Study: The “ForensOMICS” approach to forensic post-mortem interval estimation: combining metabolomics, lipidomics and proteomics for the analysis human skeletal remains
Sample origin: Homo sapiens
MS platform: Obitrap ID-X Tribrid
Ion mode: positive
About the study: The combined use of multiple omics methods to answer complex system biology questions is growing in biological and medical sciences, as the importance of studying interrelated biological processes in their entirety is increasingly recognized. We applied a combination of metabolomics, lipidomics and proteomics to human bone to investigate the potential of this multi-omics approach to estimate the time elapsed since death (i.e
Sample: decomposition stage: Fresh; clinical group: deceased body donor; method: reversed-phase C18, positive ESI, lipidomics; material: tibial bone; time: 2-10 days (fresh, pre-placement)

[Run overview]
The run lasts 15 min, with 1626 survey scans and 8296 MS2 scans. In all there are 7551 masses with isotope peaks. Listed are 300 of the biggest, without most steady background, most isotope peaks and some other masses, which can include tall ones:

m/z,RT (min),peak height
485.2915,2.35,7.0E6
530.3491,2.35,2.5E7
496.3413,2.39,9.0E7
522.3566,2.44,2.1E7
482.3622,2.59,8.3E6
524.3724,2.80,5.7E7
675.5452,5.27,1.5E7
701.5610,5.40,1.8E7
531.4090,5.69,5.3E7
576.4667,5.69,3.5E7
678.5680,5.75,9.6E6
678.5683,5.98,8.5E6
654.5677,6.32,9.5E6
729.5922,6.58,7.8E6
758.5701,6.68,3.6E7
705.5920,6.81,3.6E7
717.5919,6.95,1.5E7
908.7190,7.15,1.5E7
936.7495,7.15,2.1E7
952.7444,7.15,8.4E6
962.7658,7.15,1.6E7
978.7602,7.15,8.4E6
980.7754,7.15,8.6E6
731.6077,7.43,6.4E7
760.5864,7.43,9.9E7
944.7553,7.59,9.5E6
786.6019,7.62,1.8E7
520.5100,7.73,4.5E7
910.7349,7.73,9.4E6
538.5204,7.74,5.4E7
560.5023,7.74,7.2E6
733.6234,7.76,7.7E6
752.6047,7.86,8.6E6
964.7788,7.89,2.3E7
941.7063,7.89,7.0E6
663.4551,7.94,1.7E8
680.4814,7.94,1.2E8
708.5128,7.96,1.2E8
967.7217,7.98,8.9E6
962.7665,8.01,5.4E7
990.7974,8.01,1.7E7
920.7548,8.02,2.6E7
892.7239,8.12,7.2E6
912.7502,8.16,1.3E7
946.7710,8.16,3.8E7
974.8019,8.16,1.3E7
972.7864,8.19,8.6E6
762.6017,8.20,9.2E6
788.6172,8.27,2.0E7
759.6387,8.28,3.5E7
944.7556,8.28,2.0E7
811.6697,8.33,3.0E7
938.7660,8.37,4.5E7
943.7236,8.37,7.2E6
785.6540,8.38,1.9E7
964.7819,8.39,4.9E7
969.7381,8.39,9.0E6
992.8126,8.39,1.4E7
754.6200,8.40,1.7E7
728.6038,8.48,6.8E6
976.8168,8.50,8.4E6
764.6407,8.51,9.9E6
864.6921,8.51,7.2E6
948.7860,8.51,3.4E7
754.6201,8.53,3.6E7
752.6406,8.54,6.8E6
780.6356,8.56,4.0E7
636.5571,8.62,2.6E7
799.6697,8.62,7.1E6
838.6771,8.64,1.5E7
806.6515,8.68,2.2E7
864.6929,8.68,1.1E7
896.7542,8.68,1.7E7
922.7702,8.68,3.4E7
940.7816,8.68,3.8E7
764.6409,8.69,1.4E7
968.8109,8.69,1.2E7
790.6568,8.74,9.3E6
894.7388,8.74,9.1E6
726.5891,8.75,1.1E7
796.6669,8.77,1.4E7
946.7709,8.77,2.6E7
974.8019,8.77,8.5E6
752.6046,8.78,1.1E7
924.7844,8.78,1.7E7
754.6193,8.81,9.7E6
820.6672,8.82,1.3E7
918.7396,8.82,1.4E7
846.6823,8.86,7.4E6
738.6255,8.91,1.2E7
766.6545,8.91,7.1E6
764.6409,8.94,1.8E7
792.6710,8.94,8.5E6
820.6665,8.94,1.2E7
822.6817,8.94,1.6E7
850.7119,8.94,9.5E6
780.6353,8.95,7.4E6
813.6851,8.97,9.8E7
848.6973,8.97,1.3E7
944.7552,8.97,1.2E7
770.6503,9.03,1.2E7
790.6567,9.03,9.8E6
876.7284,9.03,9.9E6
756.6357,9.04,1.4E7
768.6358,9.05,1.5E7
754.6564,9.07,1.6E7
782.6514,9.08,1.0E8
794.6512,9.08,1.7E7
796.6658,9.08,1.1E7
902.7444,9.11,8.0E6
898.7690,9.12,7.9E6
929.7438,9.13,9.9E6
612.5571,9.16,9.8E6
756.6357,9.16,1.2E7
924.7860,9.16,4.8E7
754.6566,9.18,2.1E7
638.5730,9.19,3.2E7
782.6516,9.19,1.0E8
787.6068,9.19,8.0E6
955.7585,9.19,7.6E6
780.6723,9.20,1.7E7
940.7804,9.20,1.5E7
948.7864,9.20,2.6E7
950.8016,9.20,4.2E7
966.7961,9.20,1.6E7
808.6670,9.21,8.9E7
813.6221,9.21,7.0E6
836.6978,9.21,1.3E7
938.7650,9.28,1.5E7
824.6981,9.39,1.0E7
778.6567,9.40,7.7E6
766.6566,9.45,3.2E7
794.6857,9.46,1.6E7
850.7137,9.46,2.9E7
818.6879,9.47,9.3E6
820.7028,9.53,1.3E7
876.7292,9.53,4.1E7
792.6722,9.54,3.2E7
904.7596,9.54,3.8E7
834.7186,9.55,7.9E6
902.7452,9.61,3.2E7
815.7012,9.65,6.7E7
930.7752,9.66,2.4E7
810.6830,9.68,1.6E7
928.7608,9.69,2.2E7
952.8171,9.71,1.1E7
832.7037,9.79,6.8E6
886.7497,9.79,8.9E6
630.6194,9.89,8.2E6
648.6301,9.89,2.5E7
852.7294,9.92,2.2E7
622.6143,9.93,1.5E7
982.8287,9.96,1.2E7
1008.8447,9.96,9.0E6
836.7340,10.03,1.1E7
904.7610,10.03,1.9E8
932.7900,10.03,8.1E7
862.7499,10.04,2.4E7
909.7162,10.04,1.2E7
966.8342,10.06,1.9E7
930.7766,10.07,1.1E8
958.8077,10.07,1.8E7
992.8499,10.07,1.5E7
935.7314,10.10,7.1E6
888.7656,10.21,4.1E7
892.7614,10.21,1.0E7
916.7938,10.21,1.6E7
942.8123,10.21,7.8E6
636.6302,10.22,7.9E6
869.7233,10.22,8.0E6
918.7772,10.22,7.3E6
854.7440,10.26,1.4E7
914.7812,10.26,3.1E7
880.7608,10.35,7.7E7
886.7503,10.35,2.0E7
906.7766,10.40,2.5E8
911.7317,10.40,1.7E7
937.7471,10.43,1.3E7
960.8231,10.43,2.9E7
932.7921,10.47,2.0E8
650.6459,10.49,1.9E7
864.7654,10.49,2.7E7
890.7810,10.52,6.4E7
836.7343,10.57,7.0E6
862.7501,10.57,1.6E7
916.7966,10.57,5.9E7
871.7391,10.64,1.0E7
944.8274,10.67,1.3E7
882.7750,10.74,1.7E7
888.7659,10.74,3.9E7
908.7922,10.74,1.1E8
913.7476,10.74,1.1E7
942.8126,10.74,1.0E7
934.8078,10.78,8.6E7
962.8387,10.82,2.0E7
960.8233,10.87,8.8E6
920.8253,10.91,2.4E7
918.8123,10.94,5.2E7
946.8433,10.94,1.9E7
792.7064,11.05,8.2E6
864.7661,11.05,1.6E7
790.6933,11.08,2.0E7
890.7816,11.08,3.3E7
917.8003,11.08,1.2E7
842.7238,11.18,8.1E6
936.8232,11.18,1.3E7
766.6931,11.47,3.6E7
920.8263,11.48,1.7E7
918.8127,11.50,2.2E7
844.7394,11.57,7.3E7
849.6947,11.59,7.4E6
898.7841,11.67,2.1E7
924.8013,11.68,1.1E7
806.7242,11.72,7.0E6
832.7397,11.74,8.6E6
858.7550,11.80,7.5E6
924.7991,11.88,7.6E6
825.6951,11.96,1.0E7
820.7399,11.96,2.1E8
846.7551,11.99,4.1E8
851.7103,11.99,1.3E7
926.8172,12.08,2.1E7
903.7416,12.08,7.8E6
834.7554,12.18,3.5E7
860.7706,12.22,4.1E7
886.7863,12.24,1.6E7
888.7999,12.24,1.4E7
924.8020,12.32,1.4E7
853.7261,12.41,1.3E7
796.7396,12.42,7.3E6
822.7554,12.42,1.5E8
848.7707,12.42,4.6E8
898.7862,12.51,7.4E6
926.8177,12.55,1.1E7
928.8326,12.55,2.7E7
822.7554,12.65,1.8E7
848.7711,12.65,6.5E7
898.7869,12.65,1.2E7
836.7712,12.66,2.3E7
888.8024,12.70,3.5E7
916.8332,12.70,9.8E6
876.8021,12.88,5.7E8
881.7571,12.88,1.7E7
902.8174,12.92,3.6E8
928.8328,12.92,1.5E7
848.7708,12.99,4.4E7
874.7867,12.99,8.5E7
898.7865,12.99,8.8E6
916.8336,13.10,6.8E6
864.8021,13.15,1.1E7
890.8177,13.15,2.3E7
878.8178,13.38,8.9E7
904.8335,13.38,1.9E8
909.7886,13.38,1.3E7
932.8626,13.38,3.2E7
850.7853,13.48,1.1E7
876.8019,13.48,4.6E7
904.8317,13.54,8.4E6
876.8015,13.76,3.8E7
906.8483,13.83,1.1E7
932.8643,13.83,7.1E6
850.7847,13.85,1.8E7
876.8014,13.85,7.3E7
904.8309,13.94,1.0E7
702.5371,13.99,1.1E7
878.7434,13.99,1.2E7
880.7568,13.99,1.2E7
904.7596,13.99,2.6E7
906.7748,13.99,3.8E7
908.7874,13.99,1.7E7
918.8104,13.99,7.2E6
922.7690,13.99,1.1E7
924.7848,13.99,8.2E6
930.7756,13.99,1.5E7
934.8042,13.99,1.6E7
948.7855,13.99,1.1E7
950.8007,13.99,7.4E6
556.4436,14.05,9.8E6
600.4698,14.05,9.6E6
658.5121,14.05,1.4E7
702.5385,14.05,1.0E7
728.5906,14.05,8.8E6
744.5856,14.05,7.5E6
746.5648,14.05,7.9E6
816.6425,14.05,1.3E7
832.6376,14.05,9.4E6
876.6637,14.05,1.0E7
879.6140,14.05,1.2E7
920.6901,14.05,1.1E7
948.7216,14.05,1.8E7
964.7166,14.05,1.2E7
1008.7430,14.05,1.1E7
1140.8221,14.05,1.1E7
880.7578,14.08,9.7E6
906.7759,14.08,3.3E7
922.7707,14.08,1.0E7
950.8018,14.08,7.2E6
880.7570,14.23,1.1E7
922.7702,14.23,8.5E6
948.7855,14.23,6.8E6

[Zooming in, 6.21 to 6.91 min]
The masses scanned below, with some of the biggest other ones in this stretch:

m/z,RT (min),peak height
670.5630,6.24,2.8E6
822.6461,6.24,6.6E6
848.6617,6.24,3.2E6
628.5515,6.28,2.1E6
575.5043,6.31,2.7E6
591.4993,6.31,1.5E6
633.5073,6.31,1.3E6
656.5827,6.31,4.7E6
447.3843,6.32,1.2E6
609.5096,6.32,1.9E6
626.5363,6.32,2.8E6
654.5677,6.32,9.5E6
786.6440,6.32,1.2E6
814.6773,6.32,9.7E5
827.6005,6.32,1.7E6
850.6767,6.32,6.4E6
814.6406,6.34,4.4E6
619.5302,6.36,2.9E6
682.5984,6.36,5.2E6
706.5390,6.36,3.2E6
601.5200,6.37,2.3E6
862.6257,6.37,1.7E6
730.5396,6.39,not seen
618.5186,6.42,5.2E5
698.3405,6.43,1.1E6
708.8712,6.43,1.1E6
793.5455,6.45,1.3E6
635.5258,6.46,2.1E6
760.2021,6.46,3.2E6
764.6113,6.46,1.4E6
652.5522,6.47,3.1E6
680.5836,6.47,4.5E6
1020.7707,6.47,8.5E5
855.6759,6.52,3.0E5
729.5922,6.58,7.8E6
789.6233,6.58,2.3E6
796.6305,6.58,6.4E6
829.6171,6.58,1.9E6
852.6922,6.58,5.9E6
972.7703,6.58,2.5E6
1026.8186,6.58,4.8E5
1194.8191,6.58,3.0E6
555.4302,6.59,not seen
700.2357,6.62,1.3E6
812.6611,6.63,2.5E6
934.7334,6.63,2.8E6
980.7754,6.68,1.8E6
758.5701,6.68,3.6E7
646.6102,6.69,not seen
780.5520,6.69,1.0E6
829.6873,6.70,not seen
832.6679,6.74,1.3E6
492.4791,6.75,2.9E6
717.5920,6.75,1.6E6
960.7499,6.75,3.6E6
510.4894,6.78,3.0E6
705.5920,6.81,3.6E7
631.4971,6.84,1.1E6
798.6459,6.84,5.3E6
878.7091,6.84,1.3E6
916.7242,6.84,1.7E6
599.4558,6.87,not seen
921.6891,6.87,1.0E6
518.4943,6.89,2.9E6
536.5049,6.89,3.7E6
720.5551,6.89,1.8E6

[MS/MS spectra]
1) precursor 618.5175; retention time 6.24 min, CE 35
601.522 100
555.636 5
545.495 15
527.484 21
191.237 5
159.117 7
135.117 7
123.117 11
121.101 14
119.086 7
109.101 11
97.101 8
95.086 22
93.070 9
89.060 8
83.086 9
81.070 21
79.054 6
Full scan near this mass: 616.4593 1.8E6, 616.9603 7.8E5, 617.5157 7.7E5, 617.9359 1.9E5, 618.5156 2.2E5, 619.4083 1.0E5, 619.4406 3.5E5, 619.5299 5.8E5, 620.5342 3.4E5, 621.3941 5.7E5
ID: Best ion formula, uncertain: C39H69O5+. The selected precursor is its M+1 isotope peak. Confidence 0.77.

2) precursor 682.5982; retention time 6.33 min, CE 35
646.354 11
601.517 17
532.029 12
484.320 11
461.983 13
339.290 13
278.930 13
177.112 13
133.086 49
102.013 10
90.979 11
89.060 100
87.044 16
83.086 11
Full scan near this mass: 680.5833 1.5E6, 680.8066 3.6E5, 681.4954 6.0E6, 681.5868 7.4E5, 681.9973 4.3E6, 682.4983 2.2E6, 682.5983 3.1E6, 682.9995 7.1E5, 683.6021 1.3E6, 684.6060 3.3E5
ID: Composition C41H80NO6+; not identified further. Confidence 0.97.
Peaks: 601.517 C39H69O4+ | 339.290 C21H39O3+ | 87.044 C4H7O2+ | 83.086 C6H11+

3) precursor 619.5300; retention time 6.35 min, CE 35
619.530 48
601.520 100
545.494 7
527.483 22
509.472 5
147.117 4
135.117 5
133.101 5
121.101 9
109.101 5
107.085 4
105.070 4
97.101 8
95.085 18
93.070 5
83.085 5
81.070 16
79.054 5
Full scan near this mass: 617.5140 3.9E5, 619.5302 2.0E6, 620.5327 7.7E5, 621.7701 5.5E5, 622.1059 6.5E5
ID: Composition C39H71O5+; not identified further. Confidence 0.96.
Peaks: 619.530 precursor | 601.520 C39H69O4+ | 545.494 C36H65O3+ | 527.483 C36H63O2+ | 509.472 C36H61O+ | 147.117 C11H15+ | 109.101 C8H13+ | 107.085 C8H11+ | 105.070 C8H9+ | 97.101 C7H13+ | 95.085 C7H11+ | 93.070 C7H9+ | 83.085 C6H11+ | 81.070 C6H9+ | 79.054 C6H7+

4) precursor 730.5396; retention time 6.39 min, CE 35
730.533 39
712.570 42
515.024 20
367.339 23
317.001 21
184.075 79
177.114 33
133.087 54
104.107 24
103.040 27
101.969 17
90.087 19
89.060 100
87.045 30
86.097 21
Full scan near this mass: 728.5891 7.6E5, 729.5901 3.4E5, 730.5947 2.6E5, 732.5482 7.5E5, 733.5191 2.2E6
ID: Likely formula C40H76NO8P ([M+H]+, ion C40H77NO8P+). Confidence 0.88.
Peaks: 730.533 precursor | 184.075 C12H10NO+ | 104.107 C5H14NO+ | 103.040 C4H7O3+ | 87.045 C4H7O2+ | 86.097 C5H12N+

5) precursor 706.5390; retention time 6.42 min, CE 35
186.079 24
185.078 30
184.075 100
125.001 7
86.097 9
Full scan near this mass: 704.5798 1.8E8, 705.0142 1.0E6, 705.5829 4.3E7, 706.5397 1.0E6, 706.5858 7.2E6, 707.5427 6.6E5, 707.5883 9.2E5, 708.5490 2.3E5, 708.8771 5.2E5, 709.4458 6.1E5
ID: Likely formula C38H76NO8P ([M+H]+, ion C38H77NO8P+). Confidence 0.95. Class: Glycerophospholipids.
Peaks: 184.075 C12H10NO+ | 86.097 C5H12N+

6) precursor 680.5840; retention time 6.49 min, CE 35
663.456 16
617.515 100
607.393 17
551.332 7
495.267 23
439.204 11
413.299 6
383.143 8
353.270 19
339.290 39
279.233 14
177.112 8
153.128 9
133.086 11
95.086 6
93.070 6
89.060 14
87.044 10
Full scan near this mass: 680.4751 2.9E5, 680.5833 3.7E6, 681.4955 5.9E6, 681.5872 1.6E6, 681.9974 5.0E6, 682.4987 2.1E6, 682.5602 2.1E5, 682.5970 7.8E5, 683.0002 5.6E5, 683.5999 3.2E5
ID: Best ion formula, uncertain: C41H78NO6+.
Peaks: 617.515 C39H69O5+ | 353.270 C24H35NO+• | 339.290 C21H39O3+ | 279.233 C18H31O2+ | 153.128 C10H17O+ | 95.086 C7H11+ | 93.070 C7H9+ | 87.044 C4H7O2+

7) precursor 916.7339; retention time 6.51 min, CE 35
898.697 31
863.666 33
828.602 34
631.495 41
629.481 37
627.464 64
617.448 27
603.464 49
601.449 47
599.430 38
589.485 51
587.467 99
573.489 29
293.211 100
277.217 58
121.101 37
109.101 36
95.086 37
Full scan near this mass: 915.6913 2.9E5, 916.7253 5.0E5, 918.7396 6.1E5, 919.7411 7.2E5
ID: Fragments with one fitting formula: 109.101 C8H13+, 95.086 C7H11+.

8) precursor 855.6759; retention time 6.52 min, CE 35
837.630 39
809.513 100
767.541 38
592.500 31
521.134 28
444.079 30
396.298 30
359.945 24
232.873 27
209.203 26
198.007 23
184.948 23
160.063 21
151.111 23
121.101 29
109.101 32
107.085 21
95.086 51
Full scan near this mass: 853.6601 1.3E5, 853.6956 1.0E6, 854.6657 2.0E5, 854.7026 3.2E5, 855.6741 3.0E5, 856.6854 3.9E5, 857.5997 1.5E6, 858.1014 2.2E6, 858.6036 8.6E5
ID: Fragments with one fitting formula: 109.101 C8H13+, 107.085 C8H11+, 95.086 C7H11+.

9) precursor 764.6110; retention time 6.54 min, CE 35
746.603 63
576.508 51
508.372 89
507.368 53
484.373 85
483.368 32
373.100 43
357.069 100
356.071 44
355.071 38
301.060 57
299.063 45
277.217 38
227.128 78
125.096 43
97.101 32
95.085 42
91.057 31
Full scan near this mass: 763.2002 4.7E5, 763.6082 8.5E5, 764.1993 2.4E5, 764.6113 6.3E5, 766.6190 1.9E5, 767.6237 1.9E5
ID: Fragments with one fitting formula: 125.096 C8H13O+, 97.101 C7H13+, 95.085 C7H11+.

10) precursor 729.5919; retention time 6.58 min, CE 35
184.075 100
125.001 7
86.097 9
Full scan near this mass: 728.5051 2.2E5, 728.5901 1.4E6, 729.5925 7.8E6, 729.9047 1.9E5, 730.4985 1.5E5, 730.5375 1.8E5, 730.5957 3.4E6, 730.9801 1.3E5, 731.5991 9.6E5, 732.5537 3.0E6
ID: Likely formula C41H81N2O6P ([M+H]+, ion C41H82N2O6P+). Confidence 0.96. Class: Sphingolipids.
Peaks: 184.075 C12H10NO+ | 125.001 C2H6O4P+ | 86.097 C5H12N+

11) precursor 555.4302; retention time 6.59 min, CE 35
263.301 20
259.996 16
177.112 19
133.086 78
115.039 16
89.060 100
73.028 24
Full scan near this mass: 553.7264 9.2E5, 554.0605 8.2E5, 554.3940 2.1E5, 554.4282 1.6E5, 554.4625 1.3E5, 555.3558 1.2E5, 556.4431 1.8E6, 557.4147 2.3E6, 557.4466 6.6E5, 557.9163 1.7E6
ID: Fragments with one fitting formula: 115.039 C5H7O3+, 89.060 C4H9O2+, 73.028 C3H5O2+. Commonly read as 89.060 (polyethylene glycol unit), though other structures fit.

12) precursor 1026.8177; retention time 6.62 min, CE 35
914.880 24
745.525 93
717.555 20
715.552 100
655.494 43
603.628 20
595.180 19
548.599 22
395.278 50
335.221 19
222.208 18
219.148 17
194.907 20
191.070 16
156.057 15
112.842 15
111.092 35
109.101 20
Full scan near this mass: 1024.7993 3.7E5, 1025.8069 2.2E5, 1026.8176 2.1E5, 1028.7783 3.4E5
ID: Fragments with one fitting formula: 111.092 C6H11N2+, 109.101 C8H13+.

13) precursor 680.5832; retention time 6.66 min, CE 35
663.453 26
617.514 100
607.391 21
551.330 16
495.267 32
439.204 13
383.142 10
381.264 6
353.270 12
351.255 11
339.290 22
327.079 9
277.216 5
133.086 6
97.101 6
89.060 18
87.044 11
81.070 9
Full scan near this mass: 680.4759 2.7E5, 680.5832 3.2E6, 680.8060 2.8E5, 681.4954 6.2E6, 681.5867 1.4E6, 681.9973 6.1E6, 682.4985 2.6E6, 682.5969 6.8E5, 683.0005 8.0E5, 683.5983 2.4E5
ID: Best ion formula, uncertain: C41H78NO6+.
Peaks: 617.514 C39H69O5+ | 381.264 C22H37O5+ | 353.270 C21H37O4+ | 351.255 C21H35O4+ | 339.290 C21H39O3+ | 277.216 C18H29O2+ | 97.101 C7H13+ | 87.044 C4H7O2+ | 81.070 C6H9+

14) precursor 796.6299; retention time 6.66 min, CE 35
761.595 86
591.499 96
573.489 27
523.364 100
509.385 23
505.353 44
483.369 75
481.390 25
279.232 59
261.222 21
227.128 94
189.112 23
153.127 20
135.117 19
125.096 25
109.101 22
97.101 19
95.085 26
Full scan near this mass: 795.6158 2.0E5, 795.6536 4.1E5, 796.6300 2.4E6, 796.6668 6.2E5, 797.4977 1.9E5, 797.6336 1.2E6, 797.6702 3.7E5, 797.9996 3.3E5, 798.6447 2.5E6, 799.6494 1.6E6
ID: Best ion formula, uncertain: C46H86NO9+.
Peaks: 761.595 C46H81O8+ | 591.499 C37H67O5+ | 573.489 C37H65O4+ | 523.364 C30H51O7+ | 509.385 C30H53O6+ | 483.369 C28H51O6+ | 481.390 C29H53O5+ | 279.232 C18H31O2+ | 261.222 C18H29O+ | 227.128 C12H19O4+ | 189.112 C9H17O4+ | 153.127 C10H17O+ | 125.096 C8H13O+ | 109.101 C8H13+ | 97.101 C7H13+ | 95.085 C7H11+

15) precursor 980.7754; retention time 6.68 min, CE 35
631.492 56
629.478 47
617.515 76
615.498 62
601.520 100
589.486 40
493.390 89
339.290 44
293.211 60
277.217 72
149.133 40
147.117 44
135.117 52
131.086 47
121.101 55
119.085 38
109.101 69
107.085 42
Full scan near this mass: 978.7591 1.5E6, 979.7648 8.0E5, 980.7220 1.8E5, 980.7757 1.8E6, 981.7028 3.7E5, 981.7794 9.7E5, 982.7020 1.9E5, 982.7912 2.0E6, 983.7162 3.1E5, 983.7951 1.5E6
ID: Fragments with one fitting formula: 149.133 C11H17+, 147.117 C11H15+, 131.086 C10H11+, 119.085 C9H11+, 109.101 C8H13+, 107.085 C8H11+.

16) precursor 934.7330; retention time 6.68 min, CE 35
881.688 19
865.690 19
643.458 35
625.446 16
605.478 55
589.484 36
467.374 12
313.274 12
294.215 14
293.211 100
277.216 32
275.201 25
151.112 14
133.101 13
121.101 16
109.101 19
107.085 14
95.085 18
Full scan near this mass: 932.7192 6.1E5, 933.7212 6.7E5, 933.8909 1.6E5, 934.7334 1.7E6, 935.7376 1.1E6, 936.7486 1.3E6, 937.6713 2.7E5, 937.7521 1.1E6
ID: Best ion formula, uncertain: C55H100NO10+.
Peaks: 881.688 C55H93O8+ | 605.478 C37H65O6+ | 589.484 C37H65O5+ | 467.374 C28H51O5+ | 313.274 C19H37O3+ | 293.211 C18H29O3+ | 277.216 C18H29O2+ | 275.201 C18H27O2+ | 151.112 C10H15O+ | 109.101 C8H13+ | 107.085 C8H11+ | 95.085 C7H11+

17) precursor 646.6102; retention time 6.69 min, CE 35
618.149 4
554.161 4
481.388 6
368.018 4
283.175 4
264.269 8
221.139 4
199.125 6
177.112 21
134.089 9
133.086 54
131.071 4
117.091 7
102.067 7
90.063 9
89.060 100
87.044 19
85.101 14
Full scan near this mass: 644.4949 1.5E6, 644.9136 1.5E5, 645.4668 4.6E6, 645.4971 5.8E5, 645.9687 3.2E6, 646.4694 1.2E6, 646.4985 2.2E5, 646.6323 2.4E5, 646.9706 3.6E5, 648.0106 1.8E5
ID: Best ion formula, uncertain: C42H80NO3+. Confidence 0.54.
Peaks: 264.269 C18H34N+ | 131.071 C6H11O3+ | 117.091 C6H13O2+ | 87.044 C4H7O2+ | 85.101 C6H13+

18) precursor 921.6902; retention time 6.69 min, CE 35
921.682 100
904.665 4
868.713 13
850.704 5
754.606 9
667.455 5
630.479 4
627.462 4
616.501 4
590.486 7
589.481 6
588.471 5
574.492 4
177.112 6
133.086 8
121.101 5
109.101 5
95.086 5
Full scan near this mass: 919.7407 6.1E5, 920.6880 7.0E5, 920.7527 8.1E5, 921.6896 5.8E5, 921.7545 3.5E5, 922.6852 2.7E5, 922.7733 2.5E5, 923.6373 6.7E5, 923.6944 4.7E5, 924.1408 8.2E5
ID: Neutral losses: NH3 to 904.665. Fragments with one fitting formula: 109.101 C8H13+, 95.086 C7H11+.

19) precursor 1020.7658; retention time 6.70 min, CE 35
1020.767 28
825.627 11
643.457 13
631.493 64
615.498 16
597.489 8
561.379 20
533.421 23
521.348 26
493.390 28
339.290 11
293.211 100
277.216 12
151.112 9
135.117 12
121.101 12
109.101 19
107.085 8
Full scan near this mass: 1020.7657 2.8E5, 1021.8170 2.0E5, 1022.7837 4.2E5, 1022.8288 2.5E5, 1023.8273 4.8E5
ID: Fragments with one fitting formula: 151.112 C10H15O+, 109.101 C8H13+, 107.085 C8H11+.

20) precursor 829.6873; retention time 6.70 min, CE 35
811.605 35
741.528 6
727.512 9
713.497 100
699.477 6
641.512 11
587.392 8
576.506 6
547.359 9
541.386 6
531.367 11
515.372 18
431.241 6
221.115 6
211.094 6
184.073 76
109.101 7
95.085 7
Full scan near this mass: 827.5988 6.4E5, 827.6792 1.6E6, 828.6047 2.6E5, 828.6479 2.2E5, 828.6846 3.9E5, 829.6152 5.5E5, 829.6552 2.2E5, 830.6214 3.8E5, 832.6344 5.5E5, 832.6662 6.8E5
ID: Fragments with one fitting formula: 109.101 C8H13+, 95.085 C7H11+.

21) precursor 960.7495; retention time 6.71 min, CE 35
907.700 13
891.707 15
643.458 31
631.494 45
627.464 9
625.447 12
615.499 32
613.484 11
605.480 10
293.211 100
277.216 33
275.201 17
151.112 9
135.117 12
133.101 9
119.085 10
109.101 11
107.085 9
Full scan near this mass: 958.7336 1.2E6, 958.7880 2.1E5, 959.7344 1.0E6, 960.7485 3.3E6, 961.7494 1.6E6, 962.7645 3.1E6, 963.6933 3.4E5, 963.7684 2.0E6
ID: Fragments with one fitting formula: 151.112 C10H15O+, 119.085 C9H11+, 109.101 C8H13+, 107.085 C8H11+.

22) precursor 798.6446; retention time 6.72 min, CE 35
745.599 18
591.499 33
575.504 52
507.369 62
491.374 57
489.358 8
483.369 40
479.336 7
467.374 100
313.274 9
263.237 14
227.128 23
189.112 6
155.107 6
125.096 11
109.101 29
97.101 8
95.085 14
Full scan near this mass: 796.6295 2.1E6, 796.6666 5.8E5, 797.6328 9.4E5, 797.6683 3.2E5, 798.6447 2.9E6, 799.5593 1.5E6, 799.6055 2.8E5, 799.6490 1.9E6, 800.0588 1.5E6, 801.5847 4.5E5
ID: Best ion formula, uncertain: C46H88NO9+.
Peaks: 745.599 C46H81O7+ | 591.499 C37H67O5+ | 575.504 C37H67O4+ | 483.369 C28H51O6+ | 467.374 C28H51O5+ | 313.274 C19H37O3+ | 263.237 C18H31O+ | 227.128 C12H19O4+ | 189.112 C9H17O4+ | 155.107 C9H15O2+ | 125.096 C8H13O+ | 109.101 C8H13+ | 97.101 C7H13+ | 95.085 C7H11+

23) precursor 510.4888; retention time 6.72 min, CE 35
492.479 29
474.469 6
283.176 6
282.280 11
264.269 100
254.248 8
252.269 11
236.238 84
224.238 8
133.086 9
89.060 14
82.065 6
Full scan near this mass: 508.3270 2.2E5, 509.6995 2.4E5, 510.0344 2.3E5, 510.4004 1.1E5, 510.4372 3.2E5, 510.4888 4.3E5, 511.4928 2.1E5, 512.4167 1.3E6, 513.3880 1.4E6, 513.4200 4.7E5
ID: Tentatively the lipid Cer 32:1;O2 (C32H63NO3, [M+H]+). Confidence 0.56. The spectrum may be mixed.
Peaks: 492.479 C32H62NO2+ | 474.469 C32H60NO+ | 282.280 C18H36NO+ | 264.269 C18H34N+ | 254.248 C16H32NO+ | 252.269 C17H34N+ | 236.238 C16H30N+ | 224.238 C15H30N+ | 82.065 C5H8N+

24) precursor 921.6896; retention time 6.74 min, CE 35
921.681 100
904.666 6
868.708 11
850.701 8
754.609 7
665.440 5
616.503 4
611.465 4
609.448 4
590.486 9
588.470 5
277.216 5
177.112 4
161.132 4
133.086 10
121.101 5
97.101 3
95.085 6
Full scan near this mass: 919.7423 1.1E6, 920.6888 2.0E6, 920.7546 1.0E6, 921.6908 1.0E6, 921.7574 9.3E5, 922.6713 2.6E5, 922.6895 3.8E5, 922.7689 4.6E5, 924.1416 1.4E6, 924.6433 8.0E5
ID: Fragments with one fitting formula: 161.132 C12H17+, 97.101 C7H13+, 95.085 C7H11+.

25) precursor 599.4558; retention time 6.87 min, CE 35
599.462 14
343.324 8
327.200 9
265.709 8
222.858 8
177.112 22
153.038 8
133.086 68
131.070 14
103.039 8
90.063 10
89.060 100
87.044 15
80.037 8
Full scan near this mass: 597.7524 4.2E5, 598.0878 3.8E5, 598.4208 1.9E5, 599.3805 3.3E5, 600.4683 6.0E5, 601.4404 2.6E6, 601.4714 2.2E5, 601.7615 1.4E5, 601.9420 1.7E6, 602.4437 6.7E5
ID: Fragments with one fitting formula: 131.070 C6H11O3+, 103.039 C4H7O3+, 89.060 C4H9O2+, 87.044 C4H7O2+. Commonly read as 89.060 (polyethylene glycol unit), though other structures fit.

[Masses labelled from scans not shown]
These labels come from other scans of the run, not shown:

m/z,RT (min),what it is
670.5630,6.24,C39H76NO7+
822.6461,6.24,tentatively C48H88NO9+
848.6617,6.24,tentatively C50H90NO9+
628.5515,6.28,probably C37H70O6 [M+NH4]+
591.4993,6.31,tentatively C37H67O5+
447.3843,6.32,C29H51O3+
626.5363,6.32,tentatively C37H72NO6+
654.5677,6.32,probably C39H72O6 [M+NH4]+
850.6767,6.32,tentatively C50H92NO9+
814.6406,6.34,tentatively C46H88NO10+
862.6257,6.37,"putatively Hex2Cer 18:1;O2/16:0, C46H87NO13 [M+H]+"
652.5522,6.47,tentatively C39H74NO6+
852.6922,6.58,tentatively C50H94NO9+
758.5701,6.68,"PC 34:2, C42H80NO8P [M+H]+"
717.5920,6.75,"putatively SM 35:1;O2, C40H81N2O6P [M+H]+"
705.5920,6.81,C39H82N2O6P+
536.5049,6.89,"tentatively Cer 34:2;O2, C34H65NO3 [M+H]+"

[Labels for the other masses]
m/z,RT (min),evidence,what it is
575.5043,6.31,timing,probably [M+H-2H2O]+ of the molecule that gives 628.5515 (C37H70O6)
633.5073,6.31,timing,probably [M+Na]+ of the molecule that gives 628.5515 (C37H70O6)
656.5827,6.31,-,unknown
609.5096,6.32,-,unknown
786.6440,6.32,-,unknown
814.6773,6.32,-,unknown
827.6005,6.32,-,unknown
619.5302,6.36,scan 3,C39H71O5+
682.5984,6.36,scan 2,C41H80NO6+
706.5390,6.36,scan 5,probably C38H76NO8P [M+H]+
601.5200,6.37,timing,probably an in-source fragment of the molecule that gives 619.5302 (C39H71O5+)
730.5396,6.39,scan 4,"probably C40H76NO8P [M+H]+ (not in the survey scan, so doubtful)"
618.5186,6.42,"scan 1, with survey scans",probably an isotope peak of 617.5149
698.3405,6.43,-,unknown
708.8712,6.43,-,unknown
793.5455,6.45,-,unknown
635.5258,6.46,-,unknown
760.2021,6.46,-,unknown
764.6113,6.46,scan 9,unknown
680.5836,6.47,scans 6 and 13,tentatively C41H78NO6+
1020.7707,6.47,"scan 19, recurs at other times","unknown (perhaps background, or a peak's tail)"
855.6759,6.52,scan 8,unknown
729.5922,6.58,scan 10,probably C41H81N2O6P [M+H]+
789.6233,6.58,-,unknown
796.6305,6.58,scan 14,tentatively C46H86NO9+
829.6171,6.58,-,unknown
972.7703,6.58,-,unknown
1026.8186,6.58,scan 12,unknown
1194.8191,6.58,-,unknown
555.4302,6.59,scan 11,unknown
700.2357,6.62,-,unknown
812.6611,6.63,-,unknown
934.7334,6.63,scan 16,tentatively C55H100NO10+
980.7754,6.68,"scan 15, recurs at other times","unknown (perhaps background, or a peak's tail)"
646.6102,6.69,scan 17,"tentatively C42H80NO3+ (not in the survey scan, so doubtful)"
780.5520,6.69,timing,probably [M+Na]+ of the molecule that gives 758.5701 (PC 34:2)
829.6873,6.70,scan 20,unknown
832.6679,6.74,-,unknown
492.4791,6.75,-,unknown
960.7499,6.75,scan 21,unknown
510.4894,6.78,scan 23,"tentatively Cer 32:1;O2, C32H63NO3 [M+H]+ (the spectrum may be mixed)"
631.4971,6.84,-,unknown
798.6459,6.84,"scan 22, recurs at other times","tentatively C46H88NO9+ (perhaps background, or a peak's tail)"
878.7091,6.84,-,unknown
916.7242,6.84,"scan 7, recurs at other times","unknown (perhaps background, or a peak's tail)"
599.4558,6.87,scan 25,unknown
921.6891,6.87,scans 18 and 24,unknown
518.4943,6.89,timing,probably [M+H-H2O]+ of the molecule that gives 536.5049 (tentatively Cer 34:2;O2)
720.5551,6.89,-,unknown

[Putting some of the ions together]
- At 6.28 min, 3 masses probably come from one molecule, C37H70O6: 628.5515 [M+NH4]+, 633.5073 [M+Na]+ and 575.5043 [M+H-2H2O]+.
- At 6.68 min, 2 masses probably come from one molecule, PC 34:2 (C42H80NO8P): 758.5701 [M+H]+ and 780.5520 [M+Na]+.
- At 6.89 min, 2 masses probably come from one molecule, tentatively Cer 34:2;O2 (C34H65NO3): 536.5049 [M+H]+ and 518.4943 [M+H-H2O]+.